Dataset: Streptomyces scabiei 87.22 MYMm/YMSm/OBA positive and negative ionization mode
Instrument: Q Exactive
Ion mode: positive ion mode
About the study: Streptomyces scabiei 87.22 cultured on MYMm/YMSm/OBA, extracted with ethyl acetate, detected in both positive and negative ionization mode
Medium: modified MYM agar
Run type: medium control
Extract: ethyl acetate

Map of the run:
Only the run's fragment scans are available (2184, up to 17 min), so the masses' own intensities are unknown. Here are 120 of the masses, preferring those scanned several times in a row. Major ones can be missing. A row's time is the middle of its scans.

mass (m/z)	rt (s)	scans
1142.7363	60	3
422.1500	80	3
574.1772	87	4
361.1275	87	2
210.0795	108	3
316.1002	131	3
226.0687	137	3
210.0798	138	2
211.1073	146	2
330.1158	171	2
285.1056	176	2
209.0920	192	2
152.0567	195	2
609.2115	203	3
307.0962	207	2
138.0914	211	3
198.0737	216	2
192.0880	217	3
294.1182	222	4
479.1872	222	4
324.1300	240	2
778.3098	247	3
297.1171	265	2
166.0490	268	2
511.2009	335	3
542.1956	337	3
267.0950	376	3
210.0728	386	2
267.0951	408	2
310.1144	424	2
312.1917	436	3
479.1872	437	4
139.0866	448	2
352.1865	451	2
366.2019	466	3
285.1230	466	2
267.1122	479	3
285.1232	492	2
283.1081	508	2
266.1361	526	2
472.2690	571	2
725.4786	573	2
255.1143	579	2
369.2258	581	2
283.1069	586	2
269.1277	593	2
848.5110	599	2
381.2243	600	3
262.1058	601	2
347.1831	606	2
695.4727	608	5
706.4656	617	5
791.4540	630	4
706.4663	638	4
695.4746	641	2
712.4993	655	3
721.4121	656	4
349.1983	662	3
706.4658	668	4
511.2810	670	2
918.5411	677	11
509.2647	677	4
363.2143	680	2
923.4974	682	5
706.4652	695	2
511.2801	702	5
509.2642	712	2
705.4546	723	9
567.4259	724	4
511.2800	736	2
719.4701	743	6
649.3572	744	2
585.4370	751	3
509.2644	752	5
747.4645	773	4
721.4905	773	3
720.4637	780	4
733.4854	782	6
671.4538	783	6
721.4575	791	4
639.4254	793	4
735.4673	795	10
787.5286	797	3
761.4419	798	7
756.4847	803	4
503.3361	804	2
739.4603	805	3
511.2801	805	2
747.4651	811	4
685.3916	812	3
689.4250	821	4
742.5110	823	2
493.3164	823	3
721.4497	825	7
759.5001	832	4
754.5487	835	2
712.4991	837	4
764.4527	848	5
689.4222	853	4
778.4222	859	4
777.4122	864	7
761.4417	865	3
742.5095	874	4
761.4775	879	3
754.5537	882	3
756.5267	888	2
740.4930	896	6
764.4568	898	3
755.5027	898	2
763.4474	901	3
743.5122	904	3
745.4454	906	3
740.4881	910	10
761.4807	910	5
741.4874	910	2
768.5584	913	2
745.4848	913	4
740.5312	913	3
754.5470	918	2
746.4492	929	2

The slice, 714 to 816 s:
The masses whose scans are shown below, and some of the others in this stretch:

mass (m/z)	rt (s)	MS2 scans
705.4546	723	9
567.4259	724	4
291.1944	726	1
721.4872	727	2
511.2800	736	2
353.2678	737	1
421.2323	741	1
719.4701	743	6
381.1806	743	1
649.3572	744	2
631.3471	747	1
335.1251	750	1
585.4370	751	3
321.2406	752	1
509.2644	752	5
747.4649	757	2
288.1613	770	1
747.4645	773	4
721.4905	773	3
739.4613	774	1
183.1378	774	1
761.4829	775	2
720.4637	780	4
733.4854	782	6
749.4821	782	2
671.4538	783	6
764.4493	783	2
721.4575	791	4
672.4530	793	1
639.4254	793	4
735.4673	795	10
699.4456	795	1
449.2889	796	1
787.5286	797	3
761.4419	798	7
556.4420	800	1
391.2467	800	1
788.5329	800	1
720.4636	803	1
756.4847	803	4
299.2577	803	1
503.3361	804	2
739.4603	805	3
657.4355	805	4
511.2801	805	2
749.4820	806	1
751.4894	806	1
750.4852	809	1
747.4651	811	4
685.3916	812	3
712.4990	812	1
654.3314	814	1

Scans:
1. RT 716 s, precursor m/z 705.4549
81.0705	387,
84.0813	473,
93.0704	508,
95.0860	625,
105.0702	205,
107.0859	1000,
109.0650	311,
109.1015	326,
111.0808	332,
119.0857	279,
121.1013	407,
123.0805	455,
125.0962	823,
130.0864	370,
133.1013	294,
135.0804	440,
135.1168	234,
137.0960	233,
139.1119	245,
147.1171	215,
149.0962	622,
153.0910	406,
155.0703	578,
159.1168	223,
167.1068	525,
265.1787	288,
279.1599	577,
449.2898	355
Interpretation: Small ions: 159.1168 C12H15+, 155.0703 C8H11O3+, 149.0962 C10H13O+, 147.1171 C11H15+, 139.1119 C9H15O+, 137.0960 C9H13O+, 135.1168 C10H15+, 135.0804 C9H11O+, 133.1013 C10H13+, 130.0864 C6H12NO2+, 125.0962 C8H13O+, 123.0805 C8H11O+, 121.1013 C9H13+, 119.0857 C9H11+, 111.0808 C7H11O+, 109.1015 C8H13+, 109.0650 C7H9O+, 107.0859 C8H11+, 105.0702 C8H9+, 95.0860 C7H11+, 93.0704 C7H9+, 84.0813 C5H10N+, 81.0705 C6H9+.

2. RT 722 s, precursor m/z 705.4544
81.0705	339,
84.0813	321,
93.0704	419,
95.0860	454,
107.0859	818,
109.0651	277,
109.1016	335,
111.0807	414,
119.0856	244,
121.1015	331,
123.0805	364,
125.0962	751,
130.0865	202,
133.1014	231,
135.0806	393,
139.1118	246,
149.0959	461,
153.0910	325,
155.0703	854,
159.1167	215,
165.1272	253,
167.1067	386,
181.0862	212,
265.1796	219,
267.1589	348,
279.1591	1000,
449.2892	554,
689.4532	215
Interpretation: Small ions: 165.1272 C11H17O+, 159.1167 C12H15+, 155.0703 C8H11O3+, 149.0959 C10H13O+, 139.1118 C9H15O+, 135.0806 C9H11O+, 133.1014 C10H13+, 130.0865 C6H12NO2+, 125.0962 C8H13O+, 123.0805 C8H11O+, 121.1015 C9H13+, 119.0856 C9H11+, 111.0807 C7H11O+, 109.1016 C8H13+, 109.0651 C7H9O+, 107.0859 C8H11+, 95.0860 C7H11+, 93.0704 C7H9+, 84.0813 C5H10N+, 81.0705 C6H9+.

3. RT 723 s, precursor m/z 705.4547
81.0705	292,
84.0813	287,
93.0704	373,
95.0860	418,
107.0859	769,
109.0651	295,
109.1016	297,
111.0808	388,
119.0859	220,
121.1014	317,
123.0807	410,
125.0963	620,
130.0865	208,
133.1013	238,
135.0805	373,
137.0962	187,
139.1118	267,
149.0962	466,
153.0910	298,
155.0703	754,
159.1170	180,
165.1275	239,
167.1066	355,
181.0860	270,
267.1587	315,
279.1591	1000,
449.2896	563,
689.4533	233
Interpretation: Small ions: 165.1275 C11H17O+, 159.1170 C12H15+, 155.0703 C8H11O3+, 149.0962 C10H13O+, 139.1118 C9H15O+, 137.0962 C9H13O+, 135.0805 C9H11O+, 133.1013 C10H13+, 130.0865 C6H12NO2+, 125.0963 C8H13O+, 123.0807 C8H11O+, 121.1014 C9H13+, 119.0859 C9H11+, 111.0808 C7H11O+, 109.1016 C8H13+, 109.0651 C7H9O+, 107.0859 C8H11+, 95.0860 C7H11+, 93.0704 C7H9+, 84.0813 C5H10N+, 81.0705 C6H9+.

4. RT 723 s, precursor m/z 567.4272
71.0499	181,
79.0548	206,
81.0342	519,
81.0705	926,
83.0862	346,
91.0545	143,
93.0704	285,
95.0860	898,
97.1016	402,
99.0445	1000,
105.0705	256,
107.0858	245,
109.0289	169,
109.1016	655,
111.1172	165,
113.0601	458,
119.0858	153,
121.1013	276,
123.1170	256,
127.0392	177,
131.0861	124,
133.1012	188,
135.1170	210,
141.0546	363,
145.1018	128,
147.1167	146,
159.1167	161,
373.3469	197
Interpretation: Small ions: 159.1167 C12H15+, 147.1167 C11H15+, 145.1018 C11H13+, 141.0546 C7H9O3+, 135.1170 C10H15+, 133.1012 C10H13+, 131.0861 C10H11+, 127.0392 C6H7O3+, 123.1170 C9H15+, 121.1013 C9H13+, 119.0858 C9H11+, 113.0601 C6H9O2+, 111.1172 C8H15+, 109.1016 C8H13+, 109.0289 C6H5O2+, 107.0858 C8H11+, 105.0705 C8H9+, 99.0445 C5H7O2+, 97.1016 C7H13+, 95.0860 C7H11+, 93.0704 C7H9+, 91.0545 C7H7+, 83.0862 C6H11+, 81.0705 C6H9+, 79.0548 C6H7+.

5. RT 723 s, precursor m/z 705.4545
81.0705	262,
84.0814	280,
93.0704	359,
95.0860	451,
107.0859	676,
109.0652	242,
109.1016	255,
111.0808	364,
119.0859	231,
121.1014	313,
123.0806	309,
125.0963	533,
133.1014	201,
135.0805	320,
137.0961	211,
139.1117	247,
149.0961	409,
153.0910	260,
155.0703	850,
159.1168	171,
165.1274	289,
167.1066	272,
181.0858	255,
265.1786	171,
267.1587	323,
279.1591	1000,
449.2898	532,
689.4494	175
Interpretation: Small ions: 165.1274 C11H17O+, 159.1168 C12H15+, 155.0703 C8H11O3+, 149.0961 C10H13O+, 139.1117 C9H15O+, 137.0961 C9H13O+, 135.0805 C9H11O+, 133.1014 C10H13+, 125.0963 C8H13O+, 123.0806 C8H11O+, 121.1014 C9H13+, 119.0859 C9H11+, 111.0808 C7H11O+, 109.1016 C8H13+, 109.0652 C7H9O+, 107.0859 C8H11+, 95.0860 C7H11+, 93.0704 C7H9+, 84.0814 C5H10N+, 81.0705 C6H9+.

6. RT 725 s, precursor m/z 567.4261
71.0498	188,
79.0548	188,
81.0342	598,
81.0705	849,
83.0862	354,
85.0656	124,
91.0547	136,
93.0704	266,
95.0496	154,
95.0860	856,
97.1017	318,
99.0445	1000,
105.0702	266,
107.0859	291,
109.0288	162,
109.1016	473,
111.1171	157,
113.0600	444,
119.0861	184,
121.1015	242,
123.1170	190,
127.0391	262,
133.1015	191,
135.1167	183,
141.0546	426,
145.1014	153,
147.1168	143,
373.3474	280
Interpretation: Small ions: 147.1168 C11H15+, 145.1014 C11H13+, 141.0546 C7H9O3+, 135.1167 C10H15+, 133.1015 C10H13+, 127.0391 C6H7O3+, 123.1170 C9H15+, 121.1015 C9H13+, 119.0861 C9H11+, 113.0600 C6H9O2+, 111.1171 C8H15+, 109.1016 C8H13+, 109.0288 C6H5O2+, 107.0859 C8H11+, 105.0702 C8H9+, 99.0445 C5H7O2+, 97.1017 C7H13+, 95.0860 C7H11+, 95.0496 C6H7O+, 93.0704 C7H9+, 91.0547 C7H7+, 79.0548 C6H7+.

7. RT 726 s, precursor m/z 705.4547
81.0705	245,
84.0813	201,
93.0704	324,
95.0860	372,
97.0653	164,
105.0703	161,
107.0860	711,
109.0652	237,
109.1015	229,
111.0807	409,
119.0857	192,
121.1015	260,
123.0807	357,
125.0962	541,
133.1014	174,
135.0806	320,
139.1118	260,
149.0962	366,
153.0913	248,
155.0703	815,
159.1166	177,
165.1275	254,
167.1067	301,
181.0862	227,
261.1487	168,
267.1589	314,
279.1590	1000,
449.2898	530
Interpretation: Small ions: 165.1275 C11H17O+, 155.0703 C8H11O3+, 153.0913 C9H13O2+, 149.0962 C10H13O+, 139.1118 C9H15O+, 135.0806 C9H11O+, 133.1014 C10H13+, 125.0962 C8H13O+, 123.0807 C8H11O+, 121.1015 C9H13+, 119.0857 C9H11+, 111.0807 C7H11O+, 109.1015 C8H13+, 109.0652 C7H9O+, 107.0860 C8H11+, 105.0703 C8H9+, 97.0653 C6H9O+, 95.0860 C7H11+, 93.0704 C7H9+, 84.0813 C5H10N+.

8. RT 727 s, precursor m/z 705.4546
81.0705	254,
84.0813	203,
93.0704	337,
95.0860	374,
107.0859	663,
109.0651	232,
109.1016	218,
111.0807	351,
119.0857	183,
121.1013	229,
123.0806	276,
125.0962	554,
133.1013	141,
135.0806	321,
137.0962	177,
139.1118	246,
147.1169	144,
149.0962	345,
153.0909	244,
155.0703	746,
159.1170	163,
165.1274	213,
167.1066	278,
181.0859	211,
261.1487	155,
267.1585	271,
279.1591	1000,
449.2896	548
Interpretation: Small ions: 165.1274 C11H17O+, 159.1170 C12H15+, 155.0703 C8H11O3+, 149.0962 C10H13O+, 147.1169 C11H15+, 139.1118 C9H15O+, 137.0962 C9H13O+, 135.0806 C9H11O+, 133.1013 C10H13+, 125.0962 C8H13O+, 123.0806 C8H11O+, 121.1013 C9H13+, 119.0857 C9H11+, 111.0807 C7H11O+, 109.1016 C8H13+, 109.0651 C7H9O+, 107.0859 C8H11+, 95.0860 C7H11+, 93.0704 C7H9+, 84.0813 C5H10N+.

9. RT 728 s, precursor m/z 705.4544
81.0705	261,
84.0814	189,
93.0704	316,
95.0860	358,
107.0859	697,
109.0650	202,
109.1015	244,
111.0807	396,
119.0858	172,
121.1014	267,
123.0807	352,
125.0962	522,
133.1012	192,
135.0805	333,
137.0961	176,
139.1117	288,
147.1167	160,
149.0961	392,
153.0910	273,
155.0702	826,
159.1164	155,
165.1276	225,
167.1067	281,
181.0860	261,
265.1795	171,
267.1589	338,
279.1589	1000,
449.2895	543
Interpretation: Small ions: 165.1276 C11H17O+, 155.0702 C8H11O3+, 149.0961 C10H13O+, 147.1167 C11H15+, 139.1117 C9H15O+, 137.0961 C9H13O+, 135.0805 C9H11O+, 133.1012 C10H13+, 125.0962 C8H13O+, 123.0807 C8H11O+, 121.1014 C9H13+, 119.0858 C9H11+, 111.0807 C7H11O+, 109.1015 C8H13+, 109.0650 C7H9O+, 107.0859 C8H11+, 95.0860 C7H11+, 93.0704 C7H9+, 84.0814 C5H10N+, 81.0705 C6H9+.

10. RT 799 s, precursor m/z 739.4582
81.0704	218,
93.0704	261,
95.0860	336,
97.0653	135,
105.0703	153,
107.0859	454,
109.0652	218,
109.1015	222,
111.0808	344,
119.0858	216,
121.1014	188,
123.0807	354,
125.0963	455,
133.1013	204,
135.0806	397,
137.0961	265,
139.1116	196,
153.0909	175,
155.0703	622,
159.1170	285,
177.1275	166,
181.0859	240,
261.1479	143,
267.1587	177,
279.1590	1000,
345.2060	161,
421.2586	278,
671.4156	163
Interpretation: Candidate ion formulas, none certain: C47H63O7+ 0.16. Small ions: 159.1170 C12H15+, 155.0703 C8H11O3+, 139.1116 C9H15O+, 137.0961 C9H13O+, 135.0806 C9H11O+, 133.1013 C10H13+, 125.0963 C8H13O+, 123.0807 C8H11O+, 121.1014 C9H13+, 119.0858 C9H11+, 111.0808 C7H11O+, 109.1015 C8H13+, 109.0652 C7H9O+, 107.0859 C8H11+, 105.0703 C8H9+, 97.0653 C6H9O+, 95.0860 C7H11+, 93.0704 C7H9+, 81.0704 C6H9+.

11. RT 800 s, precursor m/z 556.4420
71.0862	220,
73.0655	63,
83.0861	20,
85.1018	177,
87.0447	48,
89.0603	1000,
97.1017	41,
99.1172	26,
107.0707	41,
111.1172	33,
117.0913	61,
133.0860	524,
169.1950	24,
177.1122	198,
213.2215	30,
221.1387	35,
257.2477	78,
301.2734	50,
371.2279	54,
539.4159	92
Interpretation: [M+NH4]+ of C28H58O9; a weak lead is Octaethylene glycol monododecyl ether, CCCCCCCCCCCCOCCOCCOCCOCCOCCOCCOCCOCCO or something close to it. Confidence 0.58.
Peak formulas, by exact mass: 71.0862 C5H11+; 73.0655 C4H9O+; 85.1018 C6H13+; 87.0447 C4H7O2+; 89.0603 C4H9O2+; 97.1017 C7H13+; 107.0707 C4H11O3+; 117.0913 C6H13O2+; 133.0860 C6H13O3+; 177.1122 C8H17O4+; 257.2477 C16H33O2+; 301.2734 C18H37O3+; 371.2279 C16H35O9+; 539.4159 C28H59O9+ (NH3 lost)

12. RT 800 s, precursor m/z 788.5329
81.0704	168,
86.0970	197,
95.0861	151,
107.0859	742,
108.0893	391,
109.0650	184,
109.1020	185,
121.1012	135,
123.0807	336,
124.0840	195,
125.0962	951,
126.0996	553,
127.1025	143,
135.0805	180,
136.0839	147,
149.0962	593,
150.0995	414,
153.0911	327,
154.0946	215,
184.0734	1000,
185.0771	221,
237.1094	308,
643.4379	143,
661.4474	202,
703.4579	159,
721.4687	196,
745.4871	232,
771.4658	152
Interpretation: Small ions: 149.0962 C10H13O+, 135.0805 C9H11O+, 125.0962 C8H13O+, 123.0807 C8H11O+, 121.1012 C9H13+, 109.0650 C7H9O+, 107.0859 C8H11+, 95.0861 C7H11+, 86.0970 C5H12N+, 81.0704 C6H9+.

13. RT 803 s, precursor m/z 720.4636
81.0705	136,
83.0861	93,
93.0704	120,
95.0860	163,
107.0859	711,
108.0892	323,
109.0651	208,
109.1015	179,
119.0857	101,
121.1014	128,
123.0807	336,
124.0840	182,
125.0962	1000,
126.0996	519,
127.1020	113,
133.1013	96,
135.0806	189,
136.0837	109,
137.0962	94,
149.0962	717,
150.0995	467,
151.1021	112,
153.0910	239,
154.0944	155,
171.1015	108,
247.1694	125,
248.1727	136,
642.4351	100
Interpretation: Small ions: 171.1015 C9H15O3+, 149.0962 C10H13O+, 137.0962 C9H13O+, 135.0806 C9H11O+, 133.1013 C10H13+, 125.0962 C8H13O+, 123.0807 C8H11O+, 121.1014 C9H13+, 119.0857 C9H11+, 109.1015 C8H13+, 109.0651 C7H9O+, 107.0859 C8H11+, 95.0860 C7H11+, 93.0704 C7H9+, 83.0861 C6H11+, 81.0705 C6H9+.

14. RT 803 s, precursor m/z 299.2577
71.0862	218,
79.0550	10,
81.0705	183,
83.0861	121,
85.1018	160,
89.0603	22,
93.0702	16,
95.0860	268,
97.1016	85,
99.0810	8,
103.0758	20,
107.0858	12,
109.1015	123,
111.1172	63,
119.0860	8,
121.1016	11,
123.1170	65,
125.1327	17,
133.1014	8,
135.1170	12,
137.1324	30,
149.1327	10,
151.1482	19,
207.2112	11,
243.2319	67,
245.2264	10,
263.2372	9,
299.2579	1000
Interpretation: Tentatively the lipid MG 15:0 (C18H36O4, [M+H-H2O]+). Confidence 0.56.
Peak formulas, by exact mass: 71.0862 C5H11+; 81.0705 C6H9+; 83.0861 C6H11+; 85.1018 C6H13+; 93.0702 C7H9+; 95.0860 C7H11+; 97.1016 C7H13+; 103.0758 C5H11O2+; 107.0858 C8H11+; 109.1015 C8H13+; 111.1172 C8H15+; 121.1016 C9H13+; 123.1170 C9H15+; 125.1327 C9H17+; 135.1170 C10H15+; 137.1324 C10H17+; 151.1482 C11H19+; 207.2112 C15H27+ (C3H8O3 lost); 243.2319 C15H31O2+ (C3H4O lost); 299.2579 C18H35O3+ (precursor)

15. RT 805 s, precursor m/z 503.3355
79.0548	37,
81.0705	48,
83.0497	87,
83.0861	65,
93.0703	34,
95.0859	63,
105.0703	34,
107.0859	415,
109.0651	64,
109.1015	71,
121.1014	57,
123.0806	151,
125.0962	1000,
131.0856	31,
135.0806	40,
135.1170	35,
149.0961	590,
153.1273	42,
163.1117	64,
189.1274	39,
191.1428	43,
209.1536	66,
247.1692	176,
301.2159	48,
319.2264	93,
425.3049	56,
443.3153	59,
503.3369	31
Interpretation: Candidate ion formulas, none certain: C30H47O6+ 0.40. Small ions: 163.1117 C11H15O+, 149.0961 C10H13O+, 125.0962 C8H13O+, 123.0806 C8H11O+, 121.1014 C9H13+, 109.1015 C8H13+, 109.0651 C7H9O+, 107.0859 C8H11+, 95.0859 C7H11+, 83.0861 C6H11+, 83.0497 C5H7O+.

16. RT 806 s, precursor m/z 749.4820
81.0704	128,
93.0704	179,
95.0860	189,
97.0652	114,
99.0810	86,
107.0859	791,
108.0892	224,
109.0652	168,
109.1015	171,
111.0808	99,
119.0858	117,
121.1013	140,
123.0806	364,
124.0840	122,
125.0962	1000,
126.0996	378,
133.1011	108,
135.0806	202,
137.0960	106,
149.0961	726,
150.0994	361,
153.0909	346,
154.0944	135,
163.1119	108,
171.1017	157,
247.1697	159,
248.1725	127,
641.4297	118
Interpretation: Best ion formula, uncertain: C42H69O11+. A better scan would help confirm this. Confidence 0.90.
Peak formulas, by exact mass: 81.0704 C6H9+; 93.0704 C7H9+; 95.0860 C7H11+; 97.0652 C6H9O+; 99.0810 C6H11O+; 107.0859 C8H11+; 109.0652 C7H9O+; 109.1015 C8H13+; 111.0808 C7H11O+; 119.0858 C9H11+; 121.1013 C9H13+; 123.0806 C8H11O+; 125.0962 C8H13O+; 133.1011 C10H13+; 135.0806 C9H11O+; 137.0960 C9H13O+; 149.0961 C10H13O+; 153.0909 C9H13O2+; 163.1119 C11H15O+; 171.1017 C9H15O3+; 247.1697 C16H23O2+

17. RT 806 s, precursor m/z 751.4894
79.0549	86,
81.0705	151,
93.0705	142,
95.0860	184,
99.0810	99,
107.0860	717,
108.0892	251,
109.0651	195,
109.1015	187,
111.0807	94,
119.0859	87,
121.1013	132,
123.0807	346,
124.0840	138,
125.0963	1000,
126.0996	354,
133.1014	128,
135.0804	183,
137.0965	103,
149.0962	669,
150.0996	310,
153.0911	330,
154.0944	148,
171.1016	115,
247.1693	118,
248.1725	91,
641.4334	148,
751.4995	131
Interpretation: Candidate ion formulas, none certain: C42H72O9P+ 0.16. Small ions: 171.1016 C9H15O3+, 149.0962 C10H13O+, 137.0965 C9H13O+, 135.0804 C9H11O+, 133.1014 C10H13+, 125.0963 C8H13O+, 123.0807 C8H11O+, 121.1013 C9H13+, 119.0859 C9H11+, 111.0807 C7H11O+, 109.1015 C8H13+, 109.0651 C7H9O+, 107.0860 C8H11+, 99.0810 C6H11O+, 95.0860 C7H11+, 93.0705 C7H9+.

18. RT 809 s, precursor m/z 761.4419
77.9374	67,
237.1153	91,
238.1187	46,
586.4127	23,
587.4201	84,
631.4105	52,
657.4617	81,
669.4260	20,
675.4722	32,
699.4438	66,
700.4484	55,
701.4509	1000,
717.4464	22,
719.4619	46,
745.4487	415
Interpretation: Best ion formula, uncertain: C40H66NaO12+. Another ion of the same compound would help confirm this.

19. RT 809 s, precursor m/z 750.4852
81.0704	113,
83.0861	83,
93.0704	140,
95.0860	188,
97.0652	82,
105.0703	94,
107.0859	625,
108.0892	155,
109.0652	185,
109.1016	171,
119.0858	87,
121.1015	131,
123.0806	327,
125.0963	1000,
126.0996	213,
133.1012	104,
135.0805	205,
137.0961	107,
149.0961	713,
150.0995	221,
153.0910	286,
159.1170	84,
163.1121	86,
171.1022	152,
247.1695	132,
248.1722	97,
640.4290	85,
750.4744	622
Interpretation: Candidate ion formulas, none certain: C34H72NO16+ 0.32; C45H69NO6P+ 0.19. Small ions: 171.1022 C9H15O3+, 163.1121 C11H15O+, 159.1170 C12H15+, 149.0961 C10H13O+, 137.0961 C9H13O+, 135.0805 C9H11O+, 133.1012 C10H13+, 125.0963 C8H13O+, 123.0806 C8H11O+, 121.1015 C9H13+, 119.0858 C9H11+, 109.1016 C8H13+, 109.0652 C7H9O+, 107.0859 C8H11+, 105.0703 C8H9+, 97.0652 C6H9O+, 95.0860 C7H11+, 93.0704 C7H9+, 83.0861 C6H11+, 81.0704 C6H9+.

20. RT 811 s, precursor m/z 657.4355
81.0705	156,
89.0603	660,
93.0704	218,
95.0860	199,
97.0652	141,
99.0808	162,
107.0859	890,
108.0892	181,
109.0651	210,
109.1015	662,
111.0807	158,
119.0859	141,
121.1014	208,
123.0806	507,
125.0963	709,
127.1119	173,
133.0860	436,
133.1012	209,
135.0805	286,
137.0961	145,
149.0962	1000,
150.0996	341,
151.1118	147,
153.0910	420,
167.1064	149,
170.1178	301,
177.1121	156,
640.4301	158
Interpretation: [M+H]+ of C39H60O8; a weak lead is C=CC=CCCC1OC2CCC3(C)OC4C(O)CC5(C)OC(CCC=C(C)C(C)=CC=O)C(C)CC5OC4CC3OC2CCC1(C)O or something close to it. Confidence 0.50.
Peak formulas, by exact mass: 81.0705 C6H9+; 93.0704 C7H9+; 95.0860 C7H11+; 97.0652 C6H9O+; 99.0808 C6H11O+; 107.0859 C8H11+; 109.0651 C7H9O+; 109.1015 C8H13+; 111.0807 C7H11O+; 119.0859 C9H11+; 121.1014 C9H13+; 123.0806 C8H11O+; 125.0963 C8H13O+; 127.1119 C8H15O+; 133.1012 C10H13+; 135.0805 C9H11O+; 137.0961 C9H13O+; 149.0962 C10H13O+; 151.1118 C10H15O+; 153.0910 C9H13O2+; 167.1064 C10H15O2+
Candidates for C39H60O8 [M+H]+, with the chance of each: C=CC=CCCC1OC2CCC3(C)OC4C(O)CC5(C)OC(CCC=C(C)C(C)=CC=O)C(C)CC5OC4CC3OC2CCC1(C)O: 15%; C=CC=CCCC1CC(C)(O)CC2OC3CC4OC5CC(C)C(CCC=C(C)C(C)=CC=O)OC5(C)CC(O)C4OC3(C)CCC2O1: 10%; not listed: 75%

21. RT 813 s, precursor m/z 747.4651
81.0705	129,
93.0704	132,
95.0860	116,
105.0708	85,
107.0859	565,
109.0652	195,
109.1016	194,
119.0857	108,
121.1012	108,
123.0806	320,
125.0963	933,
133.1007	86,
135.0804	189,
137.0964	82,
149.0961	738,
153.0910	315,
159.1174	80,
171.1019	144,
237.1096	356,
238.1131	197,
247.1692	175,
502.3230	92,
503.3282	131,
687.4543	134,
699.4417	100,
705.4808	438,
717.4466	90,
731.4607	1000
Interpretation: Best ion formula, uncertain: C40H68NaO11+. Another ion of the same compound would help confirm this. Confidence 0.85.
Peak formulas, by exact mass: 81.0705 C6H9+; 93.0704 C7H9+; 95.0860 C7H11+; 105.0708 C8H9+; 107.0859 C8H11+; 109.0652 C7H9O+; 109.1016 C8H13+; 119.0857 C9H11+; 121.1012 C9H13+; 123.0806 C8H11O+; 125.0963 C8H13O+; 133.1007 C10H13+; 135.0804 C9H11O+; 137.0964 C9H13O+; 149.0961 C10H13O+; 153.0910 C9H13O2+; 159.1174 C12H15+; 171.1019 C9H15O3+; 237.1096 C11H18NaO4+; 247.1692 C16H23O2+

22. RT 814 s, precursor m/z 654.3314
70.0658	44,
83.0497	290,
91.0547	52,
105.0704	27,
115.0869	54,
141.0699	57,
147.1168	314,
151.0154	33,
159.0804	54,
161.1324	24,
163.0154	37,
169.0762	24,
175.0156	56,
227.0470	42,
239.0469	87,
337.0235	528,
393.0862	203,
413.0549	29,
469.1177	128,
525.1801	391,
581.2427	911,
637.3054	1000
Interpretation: [M+NH4]+ of C33H50O8P2; best candidate, uncertain: CC(C)(C)c1ccc(OP2(=O)OCC3(CO2)COP(=O)(Oc2ccc(C(C)(C)C)cc2C(C)(C)C)OC3)c(C(C)(C)C)c1. Confidence 0.65.
Peak formulas, by exact mass: 83.0497 C5H7O+; 91.0547 C7H7+; 141.0699 C11H9+; 147.1168 C11H15+; 159.0804 C11H11O+; 175.0156 C6H8O4P+; 227.0470 C10H12O4P+; 239.0469 C11H12O4P+; 337.0235 C11H15O8P2+; 393.0862 C15H23O8P2+; 469.1177 C21H27O8P2+; 525.1801 C25H35O8P2+; 581.2427 C29H43O8P2+ (C4H11N lost); 637.3054 C33H51O8P2+ (NH3 lost)
Candidates for C33H50O8P2 [M+NH4]+, with the chance of each: CC(C)(C)c1ccc(OP2(=O)OCC3(CO2)COP(=O)(Oc2ccc(C(C)(C)C)cc2C(C)(C)C)OC3)c(C(C)(C)C)c1: 65%; not listed: 35%

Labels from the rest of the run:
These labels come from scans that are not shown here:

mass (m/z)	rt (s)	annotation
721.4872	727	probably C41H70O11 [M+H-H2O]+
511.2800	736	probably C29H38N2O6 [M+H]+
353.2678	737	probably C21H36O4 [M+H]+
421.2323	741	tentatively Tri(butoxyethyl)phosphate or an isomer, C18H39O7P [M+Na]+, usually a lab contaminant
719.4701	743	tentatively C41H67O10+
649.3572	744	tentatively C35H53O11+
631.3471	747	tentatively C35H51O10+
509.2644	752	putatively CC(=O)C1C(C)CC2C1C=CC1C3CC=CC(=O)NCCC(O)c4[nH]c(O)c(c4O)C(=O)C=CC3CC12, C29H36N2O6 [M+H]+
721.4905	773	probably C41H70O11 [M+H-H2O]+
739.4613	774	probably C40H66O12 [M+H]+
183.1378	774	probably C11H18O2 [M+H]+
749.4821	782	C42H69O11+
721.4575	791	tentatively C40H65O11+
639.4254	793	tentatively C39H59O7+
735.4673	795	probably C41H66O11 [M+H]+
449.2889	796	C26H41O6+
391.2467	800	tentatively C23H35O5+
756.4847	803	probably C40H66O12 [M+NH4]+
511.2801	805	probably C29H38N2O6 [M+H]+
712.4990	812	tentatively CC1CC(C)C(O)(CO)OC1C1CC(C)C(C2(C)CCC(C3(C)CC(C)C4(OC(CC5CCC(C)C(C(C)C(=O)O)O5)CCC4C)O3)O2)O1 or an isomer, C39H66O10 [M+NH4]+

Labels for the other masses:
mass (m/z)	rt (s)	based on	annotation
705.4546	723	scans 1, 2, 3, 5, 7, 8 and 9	unknown
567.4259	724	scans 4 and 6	unknown
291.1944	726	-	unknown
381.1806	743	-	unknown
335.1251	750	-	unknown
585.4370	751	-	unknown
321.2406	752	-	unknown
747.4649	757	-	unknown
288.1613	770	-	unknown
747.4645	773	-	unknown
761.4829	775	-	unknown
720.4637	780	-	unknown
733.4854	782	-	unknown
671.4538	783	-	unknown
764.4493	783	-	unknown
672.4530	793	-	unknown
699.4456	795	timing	probably [M+H-2H2O]+ of the molecule that gives 735.4673 (C41H66O11)
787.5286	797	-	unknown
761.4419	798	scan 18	tentatively C40H66NaO12+
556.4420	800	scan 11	tentatively Octaethylene glycol monododecyl ether or an isomer, C28H58O9 [M+NH4]+, usually a lab contaminant
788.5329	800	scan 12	unknown
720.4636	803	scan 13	unknown
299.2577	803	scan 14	tentatively MG 15:0, C18H36O4 [M+H-H2O]+
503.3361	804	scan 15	unknown
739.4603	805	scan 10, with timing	probably [M+H]+ of the molecule that gives 756.4847 (C40H66O12)
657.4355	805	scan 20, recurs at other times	tentatively C=CC=CCCC1OC2CCC3(C)OC4C(O)CC5(C)OC(CCC=C(C)C(C)=CC=O)C(C)CC5OC4CC3OC2CCC1(C)O or an isomer, C39H60O8 [M+H]+ (perhaps background, or a peak's tail)
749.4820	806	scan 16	tentatively C42H69O11+
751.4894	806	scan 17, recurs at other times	unknown (perhaps background, or a peak's tail)
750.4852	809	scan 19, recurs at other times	unknown (perhaps background, or a peak's tail)
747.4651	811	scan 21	tentatively C40H68NaO11+
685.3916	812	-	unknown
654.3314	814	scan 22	tentatively CC(C)(C)c1ccc(OP2(=O)OCC3(CO2)COP(=O)(Oc2ccc(C(C)(C)C)cc2C(C)(C)C)OC3)c(C(C)(C)C)c1, C33H50O8P2 [M+NH4]+, usually a lab contaminant

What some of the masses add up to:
- At 795 s, 2 masses probably come from one molecule, C41H66O11: 735.4673 [M+H]+ and 699.4456 [M+H-2H2O]+.
- At 803 s, 2 masses probably come from one molecule, C40H66O12: 756.4847 [M+NH4]+ and 739.4603 [M+H]+.